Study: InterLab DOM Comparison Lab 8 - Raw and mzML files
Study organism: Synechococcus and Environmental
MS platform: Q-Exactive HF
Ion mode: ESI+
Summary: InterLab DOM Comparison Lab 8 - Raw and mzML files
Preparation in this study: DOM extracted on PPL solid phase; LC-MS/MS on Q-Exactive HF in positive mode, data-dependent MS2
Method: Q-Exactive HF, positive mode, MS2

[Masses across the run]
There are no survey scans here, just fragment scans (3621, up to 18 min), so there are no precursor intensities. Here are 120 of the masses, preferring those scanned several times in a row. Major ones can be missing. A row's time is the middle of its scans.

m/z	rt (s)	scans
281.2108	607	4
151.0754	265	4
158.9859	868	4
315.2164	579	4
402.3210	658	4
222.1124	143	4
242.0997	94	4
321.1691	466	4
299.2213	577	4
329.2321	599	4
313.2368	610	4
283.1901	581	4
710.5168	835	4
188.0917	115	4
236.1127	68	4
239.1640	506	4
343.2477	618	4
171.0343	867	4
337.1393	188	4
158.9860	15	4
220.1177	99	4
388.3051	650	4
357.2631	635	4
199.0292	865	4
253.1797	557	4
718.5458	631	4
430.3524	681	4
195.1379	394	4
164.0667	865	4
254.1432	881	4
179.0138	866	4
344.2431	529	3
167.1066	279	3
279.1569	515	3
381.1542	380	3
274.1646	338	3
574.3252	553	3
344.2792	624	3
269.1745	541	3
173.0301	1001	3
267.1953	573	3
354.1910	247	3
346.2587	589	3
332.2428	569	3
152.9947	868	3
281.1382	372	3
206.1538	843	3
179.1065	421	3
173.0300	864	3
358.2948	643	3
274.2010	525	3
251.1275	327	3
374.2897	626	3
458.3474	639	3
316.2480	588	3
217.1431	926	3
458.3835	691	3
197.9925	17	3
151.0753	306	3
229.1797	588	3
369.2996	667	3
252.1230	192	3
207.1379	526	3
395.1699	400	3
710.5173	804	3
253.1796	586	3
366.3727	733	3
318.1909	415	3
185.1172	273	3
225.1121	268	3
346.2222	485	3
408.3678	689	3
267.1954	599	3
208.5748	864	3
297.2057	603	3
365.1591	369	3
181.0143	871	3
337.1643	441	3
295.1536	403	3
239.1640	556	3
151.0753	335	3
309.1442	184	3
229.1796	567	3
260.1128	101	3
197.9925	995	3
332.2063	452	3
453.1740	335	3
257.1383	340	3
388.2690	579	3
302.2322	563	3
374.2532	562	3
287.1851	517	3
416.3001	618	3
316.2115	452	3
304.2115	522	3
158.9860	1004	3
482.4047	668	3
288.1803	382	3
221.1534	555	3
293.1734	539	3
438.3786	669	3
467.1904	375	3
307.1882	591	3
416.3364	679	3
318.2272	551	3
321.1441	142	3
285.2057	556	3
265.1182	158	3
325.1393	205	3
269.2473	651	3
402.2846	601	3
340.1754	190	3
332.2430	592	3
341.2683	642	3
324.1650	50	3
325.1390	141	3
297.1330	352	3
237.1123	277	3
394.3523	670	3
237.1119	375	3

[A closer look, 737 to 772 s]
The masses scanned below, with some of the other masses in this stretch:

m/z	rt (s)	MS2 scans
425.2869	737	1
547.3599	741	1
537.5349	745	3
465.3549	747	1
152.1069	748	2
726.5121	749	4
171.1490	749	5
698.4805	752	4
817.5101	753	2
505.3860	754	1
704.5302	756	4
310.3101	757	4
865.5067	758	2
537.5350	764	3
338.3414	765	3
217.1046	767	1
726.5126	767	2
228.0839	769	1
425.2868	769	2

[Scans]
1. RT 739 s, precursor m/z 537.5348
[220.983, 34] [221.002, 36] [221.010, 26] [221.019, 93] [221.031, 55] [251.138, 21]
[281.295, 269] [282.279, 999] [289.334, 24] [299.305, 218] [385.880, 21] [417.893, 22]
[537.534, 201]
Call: [M+H]+ of C34H68N2O2; probably N-[2-(hexadecanoylamino)ethyl]hexadecanamide, CCCCCCCCCCCCCCCC(=O)NCCNC(=O)CCCCCCCCCCCCCCC or a near isomer.
Peaks: 281.295 C18H37N2+; 282.279 C18H36NO+; 537.534 precursor

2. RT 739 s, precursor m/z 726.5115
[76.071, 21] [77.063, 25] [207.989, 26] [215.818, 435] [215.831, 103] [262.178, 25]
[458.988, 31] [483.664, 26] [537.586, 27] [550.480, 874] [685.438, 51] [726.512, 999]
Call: C38H73NNaO10+; most likely C38H73NO10 as [M+Na]+. No structure assigned. Class: Sphingolipids. This scan alone may not settle the call.
Peaks: 550.480 C32H65NNaO4+; 726.512 precursor
Chance of each structure for C38H73NO10 [M+Na]+: Alpha-Galactouronosylceramide II, CCCCCCCCCCCCCCCC(O)C(COC1OC(C(=O)O)C(O)C(O)C1O)NC(=O)C(O)CCCCCCCCCCCC (28%); CCCCCCCCCCCCCCC(O)C(O)C(COC1OC(C(=O)O)C(O)C(O)C1O)NC(=O)CCCCCCCCCCCCC (in silico) (5%); not listed (67%)

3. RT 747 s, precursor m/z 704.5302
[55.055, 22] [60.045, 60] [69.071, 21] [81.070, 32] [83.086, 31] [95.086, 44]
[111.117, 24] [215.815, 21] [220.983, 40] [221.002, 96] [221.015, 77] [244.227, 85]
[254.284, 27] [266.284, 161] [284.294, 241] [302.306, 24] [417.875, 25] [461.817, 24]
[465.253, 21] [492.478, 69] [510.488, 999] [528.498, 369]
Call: Tentatively Alpha-Galactouronosylceramide II, CCCCCCCCCCCCCCCC(O)C(COC1OC(C(=O)O)C(O)C(O)C1O)NC(=O)C(O)CCCCCCCCCCCC or a related isomer (C38H73NO10, [M+H]+).
Peaks: 60.045 C2H6NO+; 95.086 C7H11+; 244.227 C14H30NO2+; 266.284 C18H36N+; 284.294 C18H38NO+; 492.478 C32H62NO2+; 510.488 C32H64NO3+; 528.498 C32H66NO4+

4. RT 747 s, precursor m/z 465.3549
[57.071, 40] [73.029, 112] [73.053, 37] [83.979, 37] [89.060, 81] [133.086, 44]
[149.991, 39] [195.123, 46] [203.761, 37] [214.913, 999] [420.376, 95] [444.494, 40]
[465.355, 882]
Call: Low-mass fragments fit 89.060 C4H9O2+, 73.029 C3H5O2+.

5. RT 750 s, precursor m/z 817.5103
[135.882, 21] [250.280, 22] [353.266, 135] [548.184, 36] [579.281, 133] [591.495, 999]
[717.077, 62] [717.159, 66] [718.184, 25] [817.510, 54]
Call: Tentatively the lipid SQDG 32:0 (C41H78O12S, [M+Na]+).
Peaks: 353.266 C19H38NaO4+; 579.281 C25H48NaO11S+; 817.510 precursor

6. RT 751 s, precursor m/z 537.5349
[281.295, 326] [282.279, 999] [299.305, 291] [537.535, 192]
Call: [M+H]+ of C34H68N2O2; probably N-[2-(hexadecanoylamino)ethyl]hexadecanamide, CCCCCCCCCCCCCCCC(=O)NCCNC(=O)CCCCCCCCCCCCCCC or a near isomer.
Peaks: 281.295 C18H37N2+; 282.279 C18H36NO+; 537.535 precursor

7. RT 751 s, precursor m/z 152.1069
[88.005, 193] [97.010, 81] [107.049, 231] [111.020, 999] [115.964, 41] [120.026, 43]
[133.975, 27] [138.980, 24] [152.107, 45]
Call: Tentative composition C9H14NO+. Much of the strong signal is not assigned to this ion.

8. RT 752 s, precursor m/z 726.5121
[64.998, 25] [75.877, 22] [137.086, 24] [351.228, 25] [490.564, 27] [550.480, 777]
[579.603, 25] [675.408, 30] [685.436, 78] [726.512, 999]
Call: C38H73NNaO10+; most likely C38H73NO10 as [M+Na]+. No structure assigned. This scan alone may not settle the call.
Peaks: 550.480 C32H65NNaO4+; 726.512 precursor
Chance of each structure for C38H73NO10 [M+Na]+: Alpha-Galactouronosylceramide II, CCCCCCCCCCCCCCCC(O)C(COC1OC(C(=O)O)C(O)C(O)C1O)NC(=O)C(O)CCCCCCCCCCCC (28%); CCCCCCCCCCCCCCC(O)C(O)C(COC1OC(C(=O)O)C(O)C(O)C1O)NC(=O)CCCCCCCCCCCCC (in silico) (5%); not listed (67%)

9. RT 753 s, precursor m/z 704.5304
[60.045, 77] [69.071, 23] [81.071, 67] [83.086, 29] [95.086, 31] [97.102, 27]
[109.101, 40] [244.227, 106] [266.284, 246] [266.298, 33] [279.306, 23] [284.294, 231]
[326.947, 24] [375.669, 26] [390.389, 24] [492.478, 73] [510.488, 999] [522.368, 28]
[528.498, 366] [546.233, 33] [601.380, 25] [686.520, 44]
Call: Tentatively Alpha-Galactouronosylceramide II, CCCCCCCCCCCCCCCC(O)C(COC1OC(C(=O)O)C(O)C(O)C1O)NC(=O)C(O)CCCCCCCCCCCC or a related isomer (C38H73NO10, [M+H]+). Class: Sphingolipids.
Peaks: 60.045 C2H6NO+; 81.071 C6H9+; 244.227 C14H30NO2+; 266.284 C18H36N+; 492.478 C32H62NO2+; 510.488 C32H64NO3+; 528.498 C32H66NO4+; 686.520 C38H72NO9+

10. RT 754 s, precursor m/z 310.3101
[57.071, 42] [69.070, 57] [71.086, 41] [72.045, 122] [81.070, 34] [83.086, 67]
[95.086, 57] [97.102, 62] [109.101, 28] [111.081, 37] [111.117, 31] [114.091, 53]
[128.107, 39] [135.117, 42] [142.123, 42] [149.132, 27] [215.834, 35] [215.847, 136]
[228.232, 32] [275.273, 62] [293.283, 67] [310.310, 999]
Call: Composition C20H40NO+; not identified further.
Peaks: 57.071 C4H9+; 69.070 C5H9+; 71.086 C5H11+; 72.045 C3H6NO+; 81.070 C6H9+; 83.086 C6H11+; 95.086 C7H11+; 97.102 C7H13+; 109.101 C8H13+; 111.081 C7H11O+; 111.117 C8H15+; 114.091 C6H12NO+; 128.107 C7H14NO+; 135.117 C10H15+; 142.123 C8H16NO+; 149.132 C11H17+; 228.232 C14H30NO+; 275.273 C20H35+; 310.310 precursor

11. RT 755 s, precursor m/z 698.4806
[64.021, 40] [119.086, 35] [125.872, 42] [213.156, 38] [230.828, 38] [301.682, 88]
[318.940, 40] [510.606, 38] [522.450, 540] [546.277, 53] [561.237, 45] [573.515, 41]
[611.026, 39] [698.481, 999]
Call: C36H69NNaO10+; most likely C36H69NO10 as [M+Na]+. No structure assigned. This ion alone may not settle the call.
Peaks: 119.086 C9H11+; 522.450 C30H61NNaO4+; 698.481 precursor

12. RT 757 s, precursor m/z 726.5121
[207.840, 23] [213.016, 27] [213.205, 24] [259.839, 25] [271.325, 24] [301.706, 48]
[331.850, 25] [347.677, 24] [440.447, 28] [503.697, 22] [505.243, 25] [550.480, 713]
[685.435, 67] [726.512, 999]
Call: C38H73NNaO10+; most likely C38H73NO10 as [M+Na]+. No structure assigned. This scan alone may not settle the call.
Peaks: 550.480 C32H65NNaO4+; 726.512 precursor
Chance of each structure for C38H73NO10 [M+Na]+: Alpha-Galactouronosylceramide II, CCCCCCCCCCCCCCCC(O)C(COC1OC(C(=O)O)C(O)C(O)C1O)NC(=O)C(O)CCCCCCCCCCCC (28%); CCCCCCCCCCCCCCC(O)C(O)C(COC1OC(C(=O)O)C(O)C(O)C1O)NC(=O)CCCCCCCCCCCCC (in silico) (5%); not listed (67%)

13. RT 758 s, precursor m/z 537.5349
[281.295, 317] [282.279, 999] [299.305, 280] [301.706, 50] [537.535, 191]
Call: [M+H]+ of C34H68N2O2; probably N-[2-(hexadecanoylamino)ethyl]hexadecanamide, CCCCCCCCCCCCCCCC(=O)NCCNC(=O)CCCCCCCCCCCCCCC or a near isomer.
Peaks: 281.295 C18H37N2+; 282.279 C18H36NO+; 537.535 precursor

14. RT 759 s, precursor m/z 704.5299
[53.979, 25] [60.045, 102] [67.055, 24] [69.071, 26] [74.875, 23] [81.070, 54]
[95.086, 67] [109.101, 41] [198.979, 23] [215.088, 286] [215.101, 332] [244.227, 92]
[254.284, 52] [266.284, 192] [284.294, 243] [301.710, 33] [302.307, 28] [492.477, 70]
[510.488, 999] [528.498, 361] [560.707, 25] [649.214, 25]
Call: Tentatively Alpha-Galactouronosylceramide II, CCCCCCCCCCCCCCCC(O)C(COC1OC(C(=O)O)C(O)C(O)C1O)NC(=O)C(O)CCCCCCCCCCCC or a related isomer (C38H73NO10, [M+H]+).
Peaks: 60.045 C2H6NO+; 81.070 C6H9+; 95.086 C7H11+; 109.101 C8H13+; 244.227 C14H30NO2+; 510.488 C32H64NO3+; 528.498 C32H66NO4+

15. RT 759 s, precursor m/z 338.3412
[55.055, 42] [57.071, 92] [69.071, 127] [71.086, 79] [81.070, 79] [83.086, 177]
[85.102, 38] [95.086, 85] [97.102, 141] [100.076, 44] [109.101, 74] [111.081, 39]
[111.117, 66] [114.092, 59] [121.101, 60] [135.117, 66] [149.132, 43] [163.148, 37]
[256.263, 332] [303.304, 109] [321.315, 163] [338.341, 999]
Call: Likely the lipid FA 22:1 amide (C22H43NO, [M+H]+).
Peaks: 55.055 C4H7+; 57.071 C4H9+; 69.071 C5H9+; 71.086 C5H11+; 81.070 C6H9+; 83.086 C6H11+; 85.102 C6H13+; 95.086 C7H11+; 97.102 C7H13+; 100.076 C5H10NO+; 109.101 C8H13+; 111.081 C7H11O+; 111.117 C8H15+; 114.092 C6H12NO+; 121.101 C9H13+; 135.117 C10H15+; 149.132 C11H17+; 163.148 C12H19+; 256.263 C16H34NO+; 303.304 C22H39+; 321.315 C22H41O+; 338.341 precursor

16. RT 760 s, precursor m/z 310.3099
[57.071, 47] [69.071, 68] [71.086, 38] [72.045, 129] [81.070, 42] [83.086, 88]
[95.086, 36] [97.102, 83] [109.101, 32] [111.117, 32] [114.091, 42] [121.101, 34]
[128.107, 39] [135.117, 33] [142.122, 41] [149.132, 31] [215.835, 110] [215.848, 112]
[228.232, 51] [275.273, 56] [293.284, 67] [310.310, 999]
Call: Likely the lipid FA 20:1 amide (C20H39NO, [M+H]+).
Peaks: 57.071 C4H9+; 69.071 C5H9+; 71.086 C5H11+; 72.045 C3H6NO+; 81.070 C6H9+; 83.086 C6H11+; 95.086 C7H11+; 97.102 C7H13+; 109.101 C8H13+; 111.117 C8H15+; 114.091 C6H12NO+; 121.101 C9H13+; 128.107 C7H14NO+; 135.117 C10H15+; 142.122 C8H16NO+; 149.132 C11H17+; 228.232 C14H30NO+; 275.273 C20H35+; 293.284 C20H37O+; 310.310 precursor

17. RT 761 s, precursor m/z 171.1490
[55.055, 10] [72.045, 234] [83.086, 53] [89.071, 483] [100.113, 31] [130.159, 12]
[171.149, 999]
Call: C9H19N2O+; most likely C9H18N2O as [M+H]+. No structure assigned.
Peaks: 72.045 C3H6NO+; 83.086 C6H11+; 89.071 C3H9N2O+; 100.113 C6H14N+; 171.149 precursor
Chance of each structure for C9H18N2O [M+H]+: 3-Cyclohexyl-1,1-dimethylurea, CN(C)C(=O)NC1CCCCC1 (28%); not listed (72%)

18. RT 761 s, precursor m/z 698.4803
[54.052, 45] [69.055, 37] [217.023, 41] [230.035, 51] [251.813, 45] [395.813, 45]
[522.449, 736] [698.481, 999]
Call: Composition C36H69NNaO10+; not identified further. This ion alone may not settle the call.

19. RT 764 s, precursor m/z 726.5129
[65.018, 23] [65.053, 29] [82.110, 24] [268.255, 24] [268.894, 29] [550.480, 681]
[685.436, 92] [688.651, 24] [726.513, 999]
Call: Tentative composition C38H73NNaO10+. This scan alone may not settle the call.
Peaks: 550.480 C32H65NNaO4+; 726.513 precursor
Chance of each structure for C38H73NO10 [M+Na]+: Alpha-Galactouronosylceramide II, CCCCCCCCCCCCCCCC(O)C(COC1OC(C(=O)O)C(O)C(O)C1O)NC(=O)C(O)CCCCCCCCCCCC (26%); CCCCCCCCCCCCCCC(O)C(O)C(COC1OC(C(=O)O)C(O)C(O)C1O)NC(=O)CCCCCCCCCCCCC (in silico) (3%); not listed (71%)

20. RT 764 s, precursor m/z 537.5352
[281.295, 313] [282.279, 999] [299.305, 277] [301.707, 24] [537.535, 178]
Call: [M+H]+ of C34H68N2O2; probably N-[2-(hexadecanoylamino)ethyl]hexadecanamide, CCCCCCCCCCCCCCCC(=O)NCCNC(=O)CCCCCCCCCCCCCCC or a near isomer.
Peaks: 281.295 C18H37N2+; 282.279 C18H36NO+; 537.535 precursor

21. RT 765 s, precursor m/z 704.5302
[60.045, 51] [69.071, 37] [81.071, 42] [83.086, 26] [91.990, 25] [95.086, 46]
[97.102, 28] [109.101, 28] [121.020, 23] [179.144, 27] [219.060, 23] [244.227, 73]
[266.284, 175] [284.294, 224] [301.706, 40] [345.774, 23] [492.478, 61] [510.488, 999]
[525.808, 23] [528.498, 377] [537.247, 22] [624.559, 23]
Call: Tentatively Alpha-Galactouronosylceramide II, CCCCCCCCCCCCCCCC(O)C(COC1OC(C(=O)O)C(O)C(O)C1O)NC(=O)C(O)CCCCCCCCCCCC or a related isomer (C38H73NO10, [M+H]+). Class: Sphingolipids.
Peaks: 60.045 C2H6NO+; 81.071 C6H9+; 95.086 C7H11+; 244.227 C14H30NO2+; 266.284 C18H36N+; 284.294 C18H38NO+; 492.478 C32H62NO2+; 510.488 C32H64NO3+; 528.498 C32H66NO4+

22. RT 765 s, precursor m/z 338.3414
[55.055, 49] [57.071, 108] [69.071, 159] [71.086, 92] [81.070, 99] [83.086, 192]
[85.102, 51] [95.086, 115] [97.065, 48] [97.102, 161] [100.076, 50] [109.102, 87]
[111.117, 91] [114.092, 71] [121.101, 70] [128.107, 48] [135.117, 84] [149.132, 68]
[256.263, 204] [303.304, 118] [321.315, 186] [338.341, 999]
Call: Tentatively the lipid FA 22:1 amide (C22H43NO, [M+H]+).
Peaks: 55.055 C4H7+; 57.071 C4H9+; 69.071 C5H9+; 71.086 C5H11+; 81.070 C6H9+; 83.086 C6H11+; 85.102 C6H13+; 95.086 C7H11+; 97.065 C6H9O+; 97.102 C7H13+; 100.076 C5H10NO+; 109.102 C8H13+; 111.117 C8H15+; 114.092 C6H12NO+; 121.101 C9H13+; 128.107 C7H14NO+; 135.117 C10H15+; 149.132 C11H17+; 256.263 C16H34NO+; 303.304 C22H39+; 321.315 C22H41O+; 338.341 precursor

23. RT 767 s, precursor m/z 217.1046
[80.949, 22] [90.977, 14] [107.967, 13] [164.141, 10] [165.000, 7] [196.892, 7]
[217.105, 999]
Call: Reads as inorganic or metal-containing ion.

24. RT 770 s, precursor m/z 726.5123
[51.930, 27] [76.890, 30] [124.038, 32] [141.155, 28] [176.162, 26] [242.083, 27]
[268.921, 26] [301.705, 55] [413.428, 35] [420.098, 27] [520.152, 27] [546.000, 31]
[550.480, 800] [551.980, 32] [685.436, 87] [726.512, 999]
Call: C38H73NNaO10+; most likely C38H73NO10 as [M+Na]+. No structure assigned. This scan alone may not settle the call.
Peaks: 550.480 C32H65NNaO4+; 726.512 precursor
Chance of each structure for C38H73NO10 [M+Na]+: Alpha-Galactouronosylceramide II, CCCCCCCCCCCCCCCC(O)C(COC1OC(C(=O)O)C(O)C(O)C1O)NC(=O)C(O)CCCCCCCCCCCC (28%); CCCCCCCCCCCCCCC(O)C(O)C(COC1OC(C(=O)O)C(O)C(O)C1O)NC(=O)CCCCCCCCCCCCC (in silico) (5%); not listed (67%)

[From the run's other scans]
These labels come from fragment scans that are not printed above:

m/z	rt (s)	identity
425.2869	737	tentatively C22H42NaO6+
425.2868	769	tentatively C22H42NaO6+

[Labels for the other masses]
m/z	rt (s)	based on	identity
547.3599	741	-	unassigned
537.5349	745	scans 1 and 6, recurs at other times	likely N-[2-(hexadecanoylamino)ethyl]hexadecanamide or an isomer, C34H68N2O2 [M+H]+, usually a lab contaminant (perhaps background, or a peak's tail)
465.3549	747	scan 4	unassigned
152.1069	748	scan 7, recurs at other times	tentatively C9H14NO+ (the spectrum may be mixed) (perhaps background, or a peak's tail)
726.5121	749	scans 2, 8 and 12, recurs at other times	probably C38H73NO10 [M+Na]+ (perhaps background, or a peak's tail)
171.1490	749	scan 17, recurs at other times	probably C9H18N2O [M+H]+ (perhaps background, or a peak's tail)
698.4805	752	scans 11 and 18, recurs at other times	probably C36H69NO10 [M+Na]+ (perhaps background, or a peak's tail)
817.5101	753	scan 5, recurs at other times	tentatively SQDG 32:0, C41H78O12S [M+Na]+ (perhaps background, or a peak's tail)
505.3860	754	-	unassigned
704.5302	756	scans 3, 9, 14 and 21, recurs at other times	tentatively Alpha-Galactouronosylceramide II or an isomer, C38H73NO10 [M+H]+ (perhaps background, or a peak's tail)
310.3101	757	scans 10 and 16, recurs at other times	likely FA 20:1 amide, C20H39NO [M+H]+, usually a lab contaminant (perhaps background, or a peak's tail)
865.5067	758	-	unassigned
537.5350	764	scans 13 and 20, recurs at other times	likely N-[2-(hexadecanoylamino)ethyl]hexadecanamide or an isomer, C34H68N2O2 [M+H]+, usually a lab contaminant (perhaps background, or a peak's tail)
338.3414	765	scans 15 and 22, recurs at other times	likely FA 22:1 amide, C22H43NO [M+H]+, usually a lab contaminant (perhaps background, or a peak's tail)
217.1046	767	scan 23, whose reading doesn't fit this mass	unassigned
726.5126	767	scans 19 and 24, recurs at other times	probably C38H73NO10 [M+Na]+ (perhaps background, or a peak's tail)
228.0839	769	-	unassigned